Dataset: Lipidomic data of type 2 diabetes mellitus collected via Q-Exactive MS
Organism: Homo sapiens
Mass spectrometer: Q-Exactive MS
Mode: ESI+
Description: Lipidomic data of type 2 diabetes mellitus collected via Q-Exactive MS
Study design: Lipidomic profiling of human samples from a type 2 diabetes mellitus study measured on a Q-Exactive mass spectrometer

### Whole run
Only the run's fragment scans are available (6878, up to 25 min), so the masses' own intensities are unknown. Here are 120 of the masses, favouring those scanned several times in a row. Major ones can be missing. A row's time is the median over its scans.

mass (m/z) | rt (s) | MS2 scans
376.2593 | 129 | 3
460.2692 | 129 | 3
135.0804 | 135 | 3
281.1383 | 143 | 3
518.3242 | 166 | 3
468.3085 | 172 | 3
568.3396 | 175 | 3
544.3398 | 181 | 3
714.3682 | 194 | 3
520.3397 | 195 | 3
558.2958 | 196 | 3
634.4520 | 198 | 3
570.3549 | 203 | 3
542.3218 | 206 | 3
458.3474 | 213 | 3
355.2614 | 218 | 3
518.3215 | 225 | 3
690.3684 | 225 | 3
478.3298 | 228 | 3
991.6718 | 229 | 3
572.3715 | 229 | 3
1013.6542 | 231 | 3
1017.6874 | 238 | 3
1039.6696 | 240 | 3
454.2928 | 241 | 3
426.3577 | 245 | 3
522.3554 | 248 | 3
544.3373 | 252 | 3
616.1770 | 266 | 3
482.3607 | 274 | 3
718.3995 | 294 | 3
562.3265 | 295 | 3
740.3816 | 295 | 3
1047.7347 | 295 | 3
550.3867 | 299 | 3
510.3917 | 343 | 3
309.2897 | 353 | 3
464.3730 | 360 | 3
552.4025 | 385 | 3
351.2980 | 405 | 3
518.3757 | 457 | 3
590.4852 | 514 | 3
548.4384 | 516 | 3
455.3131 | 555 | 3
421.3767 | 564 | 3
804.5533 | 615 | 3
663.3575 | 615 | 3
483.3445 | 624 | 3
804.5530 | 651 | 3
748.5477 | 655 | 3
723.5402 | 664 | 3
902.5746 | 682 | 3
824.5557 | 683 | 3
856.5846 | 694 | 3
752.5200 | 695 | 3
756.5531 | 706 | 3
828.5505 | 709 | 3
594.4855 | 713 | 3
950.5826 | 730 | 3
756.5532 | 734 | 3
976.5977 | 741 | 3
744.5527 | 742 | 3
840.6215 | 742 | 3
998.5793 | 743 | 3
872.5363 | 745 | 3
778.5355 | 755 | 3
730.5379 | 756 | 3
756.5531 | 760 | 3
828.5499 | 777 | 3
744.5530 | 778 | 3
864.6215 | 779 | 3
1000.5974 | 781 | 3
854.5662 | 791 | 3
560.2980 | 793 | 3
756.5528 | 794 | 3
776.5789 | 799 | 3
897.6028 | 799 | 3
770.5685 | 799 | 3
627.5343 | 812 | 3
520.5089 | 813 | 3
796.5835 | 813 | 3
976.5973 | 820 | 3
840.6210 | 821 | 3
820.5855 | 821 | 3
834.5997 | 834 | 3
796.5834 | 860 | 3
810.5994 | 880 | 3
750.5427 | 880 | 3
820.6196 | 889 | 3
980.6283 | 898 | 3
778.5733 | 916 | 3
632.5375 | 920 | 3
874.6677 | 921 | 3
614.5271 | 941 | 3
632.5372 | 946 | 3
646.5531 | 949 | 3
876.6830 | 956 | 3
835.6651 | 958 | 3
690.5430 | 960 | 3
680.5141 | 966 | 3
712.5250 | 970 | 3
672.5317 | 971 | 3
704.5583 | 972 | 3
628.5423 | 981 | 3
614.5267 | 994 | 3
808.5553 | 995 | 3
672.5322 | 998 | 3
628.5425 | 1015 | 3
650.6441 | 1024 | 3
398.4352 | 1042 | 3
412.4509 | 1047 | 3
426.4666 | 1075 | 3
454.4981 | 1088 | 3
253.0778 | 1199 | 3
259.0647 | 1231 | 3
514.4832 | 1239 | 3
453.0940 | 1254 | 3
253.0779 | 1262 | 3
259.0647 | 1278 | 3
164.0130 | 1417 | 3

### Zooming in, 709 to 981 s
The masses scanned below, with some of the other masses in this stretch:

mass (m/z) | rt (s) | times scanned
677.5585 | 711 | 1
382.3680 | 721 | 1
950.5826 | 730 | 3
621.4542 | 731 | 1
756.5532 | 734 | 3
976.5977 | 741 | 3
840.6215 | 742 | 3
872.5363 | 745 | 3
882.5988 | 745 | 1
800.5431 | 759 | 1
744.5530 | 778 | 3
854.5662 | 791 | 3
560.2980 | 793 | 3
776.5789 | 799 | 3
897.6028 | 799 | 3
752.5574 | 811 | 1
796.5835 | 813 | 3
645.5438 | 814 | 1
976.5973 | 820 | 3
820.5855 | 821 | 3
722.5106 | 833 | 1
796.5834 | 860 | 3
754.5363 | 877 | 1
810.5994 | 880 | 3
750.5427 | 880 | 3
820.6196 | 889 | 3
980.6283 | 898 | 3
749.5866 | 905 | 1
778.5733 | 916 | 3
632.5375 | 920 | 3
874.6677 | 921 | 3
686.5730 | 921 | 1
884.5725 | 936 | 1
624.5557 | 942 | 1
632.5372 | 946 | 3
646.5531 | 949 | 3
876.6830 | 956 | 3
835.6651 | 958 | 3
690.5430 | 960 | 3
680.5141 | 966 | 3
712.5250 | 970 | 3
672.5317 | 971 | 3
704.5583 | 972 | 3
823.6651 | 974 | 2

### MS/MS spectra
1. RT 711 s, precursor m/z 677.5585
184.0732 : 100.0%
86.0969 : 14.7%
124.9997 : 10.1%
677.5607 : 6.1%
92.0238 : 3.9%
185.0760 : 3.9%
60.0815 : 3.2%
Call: Fragments are those of a sphingomyelin. Mass fits SM 32:0;O2, C37H77N2O6P, as [M+H]+. Only the total of carbons and double bonds is known.
Assigned peaks:
- 86.0969 C5H12N+
- 124.9997 C2H6O4P+
- 184.0732 C5H15NO4P+
- 677.5607 C37H78N2O6P+ precursor

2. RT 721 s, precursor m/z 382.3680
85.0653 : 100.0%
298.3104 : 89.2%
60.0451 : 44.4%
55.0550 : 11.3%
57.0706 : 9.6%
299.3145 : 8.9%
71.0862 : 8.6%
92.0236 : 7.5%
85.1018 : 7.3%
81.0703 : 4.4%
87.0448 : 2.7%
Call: Ion C24H48NO2+, likely [M+H]+ of C24H47NO2; structure open. Confidence 0.74.
Assigned peaks:
- 55.0550 C4H7+
- 57.0706 C4H9+
- 60.0451 C2H6NO+
- 71.0862 C5H11+
- 81.0703 C6H9+
- 85.0653 C5H9O+
- 85.1018 C6H13+
- 298.3104 C19H40NO+

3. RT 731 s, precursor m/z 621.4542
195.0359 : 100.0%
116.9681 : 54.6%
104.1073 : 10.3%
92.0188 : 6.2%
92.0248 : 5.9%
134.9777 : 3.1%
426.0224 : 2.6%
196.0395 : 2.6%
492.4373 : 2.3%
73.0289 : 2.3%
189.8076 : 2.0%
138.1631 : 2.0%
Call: Low-mass fragments fit 104.1073 C5H14NO+, 92.0248 C4H2N3+.

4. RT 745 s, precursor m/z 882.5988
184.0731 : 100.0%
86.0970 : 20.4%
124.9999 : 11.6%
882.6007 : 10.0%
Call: phosphatidylcholine; PC 44:10; C52H84NO8P; [M+H]+.
Assigned peaks:
- 86.0970 C5H12N+
- 124.9999 C2H6O4P+
- 184.0731 C5H15NO4P+
- 882.6007 C52H85NO8P+ precursor

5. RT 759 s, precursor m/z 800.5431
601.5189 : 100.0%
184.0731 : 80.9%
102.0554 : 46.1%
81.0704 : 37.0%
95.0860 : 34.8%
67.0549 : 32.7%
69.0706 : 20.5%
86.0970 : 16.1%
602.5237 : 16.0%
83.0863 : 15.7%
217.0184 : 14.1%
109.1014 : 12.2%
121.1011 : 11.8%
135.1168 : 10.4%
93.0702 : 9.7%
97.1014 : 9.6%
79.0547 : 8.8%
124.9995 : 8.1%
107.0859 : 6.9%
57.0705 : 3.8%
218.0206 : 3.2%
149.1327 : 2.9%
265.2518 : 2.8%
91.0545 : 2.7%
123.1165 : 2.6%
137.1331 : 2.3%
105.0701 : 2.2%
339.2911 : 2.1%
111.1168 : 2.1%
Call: Ion C43H79NO10P+, likely [M+H]+ of C43H78NO10P; structure open. Confidence 0.93.
Ranked candidates for C43H78NO10P [M+H]+:
- CCCCCC=CCC=CCCCCCCCC(=O)OC(COC(=O)CCCCCCCC=CCCCCCCCC)COP(=O)(O)OCCNCC(=O)O (in silico) (0.17)
- not listed (0.83)
Assigned peaks:
- 67.0549 C5H7+
- 69.0706 C5H9+
- 79.0547 C6H7+
- 81.0704 C6H9+
- 83.0863 C6H11+
- 86.0970 C5H12N+
- 93.0702 C7H9+
- 95.0860 C7H11+
- 97.1014 C7H13+
- 102.0554 C4H8NO2+
- 107.0859 C8H11+
- 109.1014 C8H13+
- 121.1011 C9H13+
- 124.9995 C2H6O4P+
- 135.1168 C10H15+
- 184.0731 C5H15NO4P+
- 601.5189 C39H69O4+

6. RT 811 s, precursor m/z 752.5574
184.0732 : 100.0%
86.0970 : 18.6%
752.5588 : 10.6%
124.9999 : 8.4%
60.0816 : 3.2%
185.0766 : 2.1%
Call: Ion formula C43H79NO7P+; adduct and structure open. Confidence 0.99.
Assigned peaks:
- 86.0970 C5H12N+
- 124.9999 C2H6O4P+
- 184.0732 C5H15NO4P+
- 752.5588 C43H79NO7P+ precursor

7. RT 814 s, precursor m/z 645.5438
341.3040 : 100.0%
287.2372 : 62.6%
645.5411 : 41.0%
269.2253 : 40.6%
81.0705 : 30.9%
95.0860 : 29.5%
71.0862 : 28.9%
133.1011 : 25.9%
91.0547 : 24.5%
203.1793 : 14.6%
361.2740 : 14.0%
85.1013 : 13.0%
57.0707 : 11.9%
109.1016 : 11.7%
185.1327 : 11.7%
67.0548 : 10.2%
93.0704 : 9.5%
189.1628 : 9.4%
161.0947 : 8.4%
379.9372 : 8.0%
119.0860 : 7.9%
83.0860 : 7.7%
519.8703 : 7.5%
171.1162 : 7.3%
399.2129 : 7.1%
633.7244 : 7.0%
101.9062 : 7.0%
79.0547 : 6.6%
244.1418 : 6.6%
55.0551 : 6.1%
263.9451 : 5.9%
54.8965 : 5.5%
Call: Ion formula C41H73O5+; adduct and structure open. Confidence 1.00.
Assigned peaks:
- 55.0551 C4H7+
- 57.0707 C4H9+
- 67.0548 C5H7+
- 71.0862 C5H11+
- 79.0547 C6H7+
- 81.0705 C6H9+
- 83.0860 C6H11+
- 85.1013 C6H13+
- 91.0547 C7H7+
- 93.0704 C7H9+
- 95.0860 C7H11+
- 109.1016 C8H13+
- 119.0860 C9H11+
- 133.1011 C10H13+
- 185.1327 C14H17+
- 203.1793 C15H23+
- 287.2372 C20H31O+
- 361.2740 C23H37O3+
- 645.5411 C41H73O5+ precursor

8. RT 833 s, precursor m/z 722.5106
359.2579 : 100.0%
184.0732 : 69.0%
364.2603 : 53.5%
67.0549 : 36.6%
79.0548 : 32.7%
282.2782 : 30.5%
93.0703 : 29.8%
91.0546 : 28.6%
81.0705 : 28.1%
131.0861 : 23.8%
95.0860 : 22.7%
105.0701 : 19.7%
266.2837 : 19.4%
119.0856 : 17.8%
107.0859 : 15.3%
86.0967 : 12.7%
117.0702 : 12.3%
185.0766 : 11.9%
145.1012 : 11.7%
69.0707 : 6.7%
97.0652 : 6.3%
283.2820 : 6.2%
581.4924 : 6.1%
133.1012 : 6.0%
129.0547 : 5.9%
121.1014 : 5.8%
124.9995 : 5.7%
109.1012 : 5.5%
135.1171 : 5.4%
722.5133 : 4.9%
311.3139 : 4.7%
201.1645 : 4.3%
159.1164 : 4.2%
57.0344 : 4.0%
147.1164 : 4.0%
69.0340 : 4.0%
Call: Ion formula C41H73NO7P+; adduct and structure open. Confidence 1.00.
Assigned peaks:
- 57.0344 C3H5O+
- 67.0549 C5H7+
- 69.0707 C5H9+
- 79.0548 C6H7+
- 81.0705 C6H9+
- 86.0967 C5H12N+
- 91.0546 C7H7+
- 93.0703 C7H9+
- 95.0860 C7H11+
- 97.0652 C6H9O+
- 105.0701 C8H9+
- 107.0859 C8H11+
- 109.1012 C8H13+
- 117.0702 C9H9+
- 119.0856 C9H11+
- 121.1014 C9H13+
- 124.9995 C2H6O4P+
- 129.0547 C6H9O3+
- 131.0861 C10H11+
- 133.1012 C10H13+
- 135.1171 C10H15+
- 145.1012 C11H13+
- 147.1164 C11H15+
- 159.1164 C12H15+
- 184.0732 C5H15NO4P+
- 201.1645 C15H21+
- 359.2579 C23H35O3+
- 722.5133 C41H73NO7P+ precursor

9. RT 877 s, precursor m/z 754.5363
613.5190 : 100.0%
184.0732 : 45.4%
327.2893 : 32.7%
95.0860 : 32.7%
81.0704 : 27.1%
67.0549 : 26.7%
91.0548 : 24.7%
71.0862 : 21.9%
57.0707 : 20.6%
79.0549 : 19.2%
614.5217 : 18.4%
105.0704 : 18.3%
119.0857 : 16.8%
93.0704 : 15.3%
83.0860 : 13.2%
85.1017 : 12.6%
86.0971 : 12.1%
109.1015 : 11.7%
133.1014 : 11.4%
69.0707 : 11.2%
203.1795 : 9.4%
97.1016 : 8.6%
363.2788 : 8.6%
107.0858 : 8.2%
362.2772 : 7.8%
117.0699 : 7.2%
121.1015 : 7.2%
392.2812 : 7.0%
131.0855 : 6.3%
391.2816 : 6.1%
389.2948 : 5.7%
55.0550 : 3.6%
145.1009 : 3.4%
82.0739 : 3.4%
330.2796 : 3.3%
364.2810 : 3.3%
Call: Ion formula C42H77NO8P+; adduct and structure open. Confidence 1.00.
Assigned peaks:
- 57.0707 C4H9+
- 67.0549 C5H7+
- 69.0707 C5H9+
- 71.0862 C5H11+
- 79.0549 C6H7+
- 81.0704 C6H9+
- 83.0860 C6H11+
- 85.1017 C6H13+
- 86.0971 C5H12N+
- 91.0548 C7H7+
- 93.0704 C7H9+
- 95.0860 C7H11+
- 97.1016 C7H13+
- 105.0704 C8H9+
- 107.0858 C8H11+
- 109.1015 C8H13+
- 117.0699 C9H9+
- 119.0857 C9H11+
- 121.1015 C9H13+
- 131.0855 C10H11+
- 133.1014 C10H13+
- 184.0732 C5H15NO4P+
- 203.1795 C15H23+
- 327.2893 C20H39O3+
- 392.2812 C23H38NO4+
- 613.5190 C40H69O4+

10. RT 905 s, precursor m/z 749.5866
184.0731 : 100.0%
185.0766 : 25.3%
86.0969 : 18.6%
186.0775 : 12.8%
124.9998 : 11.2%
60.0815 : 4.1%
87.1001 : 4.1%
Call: Best ion formula, uncertain: C41H83NO8P+. The selected precursor is its M+1 isotope peak. Confidence 0.52.

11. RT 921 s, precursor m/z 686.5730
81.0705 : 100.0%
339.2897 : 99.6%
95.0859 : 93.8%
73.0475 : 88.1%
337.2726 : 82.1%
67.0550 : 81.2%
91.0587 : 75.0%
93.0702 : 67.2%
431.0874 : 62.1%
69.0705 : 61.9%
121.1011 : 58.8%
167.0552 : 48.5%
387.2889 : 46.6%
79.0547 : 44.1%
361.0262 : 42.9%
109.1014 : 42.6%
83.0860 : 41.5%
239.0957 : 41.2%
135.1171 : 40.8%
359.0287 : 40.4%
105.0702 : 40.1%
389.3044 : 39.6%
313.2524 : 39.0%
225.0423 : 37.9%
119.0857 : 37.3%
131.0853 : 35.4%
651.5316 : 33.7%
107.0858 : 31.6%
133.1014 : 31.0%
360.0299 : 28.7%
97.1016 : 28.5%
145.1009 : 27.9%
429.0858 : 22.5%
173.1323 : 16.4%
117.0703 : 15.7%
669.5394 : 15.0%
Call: Ion formula C43H76NO5+; adduct and structure open. Confidence 0.98.
Assigned peaks:
- 67.0550 C5H7+
- 69.0705 C5H9+
- 79.0547 C6H7+
- 81.0705 C6H9+
- 83.0860 C6H11+
- 93.0702 C7H9+
- 95.0859 C7H11+
- 97.1016 C7H13+
- 105.0702 C8H9+
- 107.0858 C8H11+
- 109.1014 C8H13+
- 117.0703 C9H9+
- 119.0857 C9H11+
- 121.1011 C9H13+
- 131.0853 C10H11+
- 133.1014 C10H13+
- 135.1171 C10H15+
- 145.1009 C11H13+
- 173.1323 C13H17+
- 239.0957 C15H13NO2+•
- 313.2524 C22H33O+
- 339.2897 C21H39O3+

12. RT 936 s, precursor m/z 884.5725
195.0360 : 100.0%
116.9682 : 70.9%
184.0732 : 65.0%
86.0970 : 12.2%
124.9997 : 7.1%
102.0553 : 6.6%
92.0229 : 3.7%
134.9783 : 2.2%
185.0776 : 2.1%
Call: Low-mass fragments fit 102.0553 C4H8NO2+, 86.0970 C5H12N+.

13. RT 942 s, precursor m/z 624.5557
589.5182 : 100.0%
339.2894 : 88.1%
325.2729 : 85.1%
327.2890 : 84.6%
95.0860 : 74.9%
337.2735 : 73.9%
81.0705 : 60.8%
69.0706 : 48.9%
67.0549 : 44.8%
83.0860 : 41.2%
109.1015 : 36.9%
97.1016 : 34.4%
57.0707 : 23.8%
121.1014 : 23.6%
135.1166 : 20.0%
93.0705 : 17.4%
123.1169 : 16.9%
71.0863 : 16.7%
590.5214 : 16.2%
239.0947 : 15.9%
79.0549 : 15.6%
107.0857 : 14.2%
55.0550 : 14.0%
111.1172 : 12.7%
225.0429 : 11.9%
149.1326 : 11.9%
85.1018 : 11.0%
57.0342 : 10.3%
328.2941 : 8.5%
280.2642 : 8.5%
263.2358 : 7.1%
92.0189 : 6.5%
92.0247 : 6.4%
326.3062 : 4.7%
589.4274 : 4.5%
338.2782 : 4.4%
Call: [M+NH4]+ of DG 35:2, C38H70O5 (rule-based lipid annotation).
Assigned peaks:
- 55.0550 C4H7+
- 57.0342 C3H5O+
- 57.0707 C4H9+
- 67.0549 C5H7+
- 69.0706 C5H9+
- 71.0863 C5H11+
- 79.0549 C6H7+
- 81.0705 C6H9+
- 83.0860 C6H11+
- 85.1018 C6H13+
- 93.0705 C7H9+
- 95.0860 C7H11+
- 97.1016 C7H13+
- 107.0857 C8H11+
- 109.1015 C8H13+
- 111.1172 C8H15+
- 121.1014 C9H13+
- 123.1169 C9H15+
- 135.1166 C10H15+
- 149.1326 C11H17+
- 280.2642 C18H34NO+
- 326.3062 C20H40NO2+
- 337.2735 C21H37O3+
- 339.2894 C21H39O3+

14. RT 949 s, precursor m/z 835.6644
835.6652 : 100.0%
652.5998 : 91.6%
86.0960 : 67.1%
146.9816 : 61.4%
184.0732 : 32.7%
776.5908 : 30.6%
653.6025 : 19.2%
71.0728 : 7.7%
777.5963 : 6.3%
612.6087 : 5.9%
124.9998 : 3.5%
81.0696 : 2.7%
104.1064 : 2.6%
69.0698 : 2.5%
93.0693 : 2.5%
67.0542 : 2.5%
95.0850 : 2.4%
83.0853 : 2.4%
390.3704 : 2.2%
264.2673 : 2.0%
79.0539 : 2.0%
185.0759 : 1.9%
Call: [M+Na]+ of SM 42:2;O2, C47H93N2O6P. Confidence 0.90.
Assigned peaks:
- 86.0960 C5H12N+
- 146.9816 C2H5NaO4P+
- 652.5998 C42H79NNaO2+
- 835.6652 C47H93N2NaO6P+ precursor

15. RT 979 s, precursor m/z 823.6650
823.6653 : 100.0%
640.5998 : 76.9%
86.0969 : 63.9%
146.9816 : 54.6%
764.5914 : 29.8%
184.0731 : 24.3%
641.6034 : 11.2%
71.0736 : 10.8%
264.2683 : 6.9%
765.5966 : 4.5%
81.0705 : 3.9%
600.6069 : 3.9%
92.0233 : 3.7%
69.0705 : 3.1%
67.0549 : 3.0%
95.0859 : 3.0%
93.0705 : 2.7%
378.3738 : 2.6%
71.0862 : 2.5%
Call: [M+Na]+ of SM 41:1;O2, C46H93N2O6P. Confidence 0.98.
Assigned peaks:
- 81.0705 C6H9+
- 86.0969 C5H12N+
- 146.9816 C2H5NaO4P+
- 600.6069 C39H79NNaO+
- 640.5998 C41H79NNaO2+
- 823.6653 C46H93N2NaO6P+ precursor

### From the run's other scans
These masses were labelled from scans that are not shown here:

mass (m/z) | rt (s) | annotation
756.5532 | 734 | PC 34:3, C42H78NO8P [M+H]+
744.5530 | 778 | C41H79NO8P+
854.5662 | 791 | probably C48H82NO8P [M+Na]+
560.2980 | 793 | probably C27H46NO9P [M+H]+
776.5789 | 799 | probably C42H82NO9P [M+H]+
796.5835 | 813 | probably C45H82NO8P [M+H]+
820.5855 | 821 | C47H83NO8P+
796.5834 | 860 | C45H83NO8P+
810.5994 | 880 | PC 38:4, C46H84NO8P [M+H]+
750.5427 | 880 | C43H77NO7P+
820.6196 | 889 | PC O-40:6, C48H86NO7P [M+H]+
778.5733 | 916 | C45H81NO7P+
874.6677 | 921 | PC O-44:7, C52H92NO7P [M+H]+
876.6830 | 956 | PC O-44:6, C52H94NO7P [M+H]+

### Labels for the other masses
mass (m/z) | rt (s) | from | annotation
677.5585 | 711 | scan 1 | SM 32:0;O2, C37H77N2O6P [M+H]+
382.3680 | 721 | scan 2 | probably C24H47NO2 [M+H]+
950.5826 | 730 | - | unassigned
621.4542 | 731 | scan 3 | unassigned
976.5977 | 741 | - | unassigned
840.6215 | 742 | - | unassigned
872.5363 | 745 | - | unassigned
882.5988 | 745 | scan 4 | PC 44:10, C52H84NO8P [M+H]+
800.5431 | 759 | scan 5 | probably C43H78NO10P [M+H]+
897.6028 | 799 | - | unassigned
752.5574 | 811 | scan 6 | C43H79NO7P+
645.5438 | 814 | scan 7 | C41H73O5+
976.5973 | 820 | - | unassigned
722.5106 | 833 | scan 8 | C41H73NO7P+
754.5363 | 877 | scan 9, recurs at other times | C42H77NO8P+ (perhaps background, or a peak's tail)
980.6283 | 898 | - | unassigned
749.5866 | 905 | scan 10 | perhaps an isotope peak of C41H83NO8P+
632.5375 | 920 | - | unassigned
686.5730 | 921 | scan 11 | C43H76NO5+
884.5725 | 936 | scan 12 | unassigned
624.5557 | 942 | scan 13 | DG 35:2, C38H70O5 [M+NH4]+
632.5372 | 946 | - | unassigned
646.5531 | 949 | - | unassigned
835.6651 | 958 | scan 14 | SM 42:2;O2, C47H93N2O6P [M+Na]+
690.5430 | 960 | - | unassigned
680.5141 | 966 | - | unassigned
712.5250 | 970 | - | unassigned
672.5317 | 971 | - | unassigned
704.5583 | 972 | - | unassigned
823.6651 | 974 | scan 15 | SM 41:1;O2, C46H93N2O6P [M+Na]+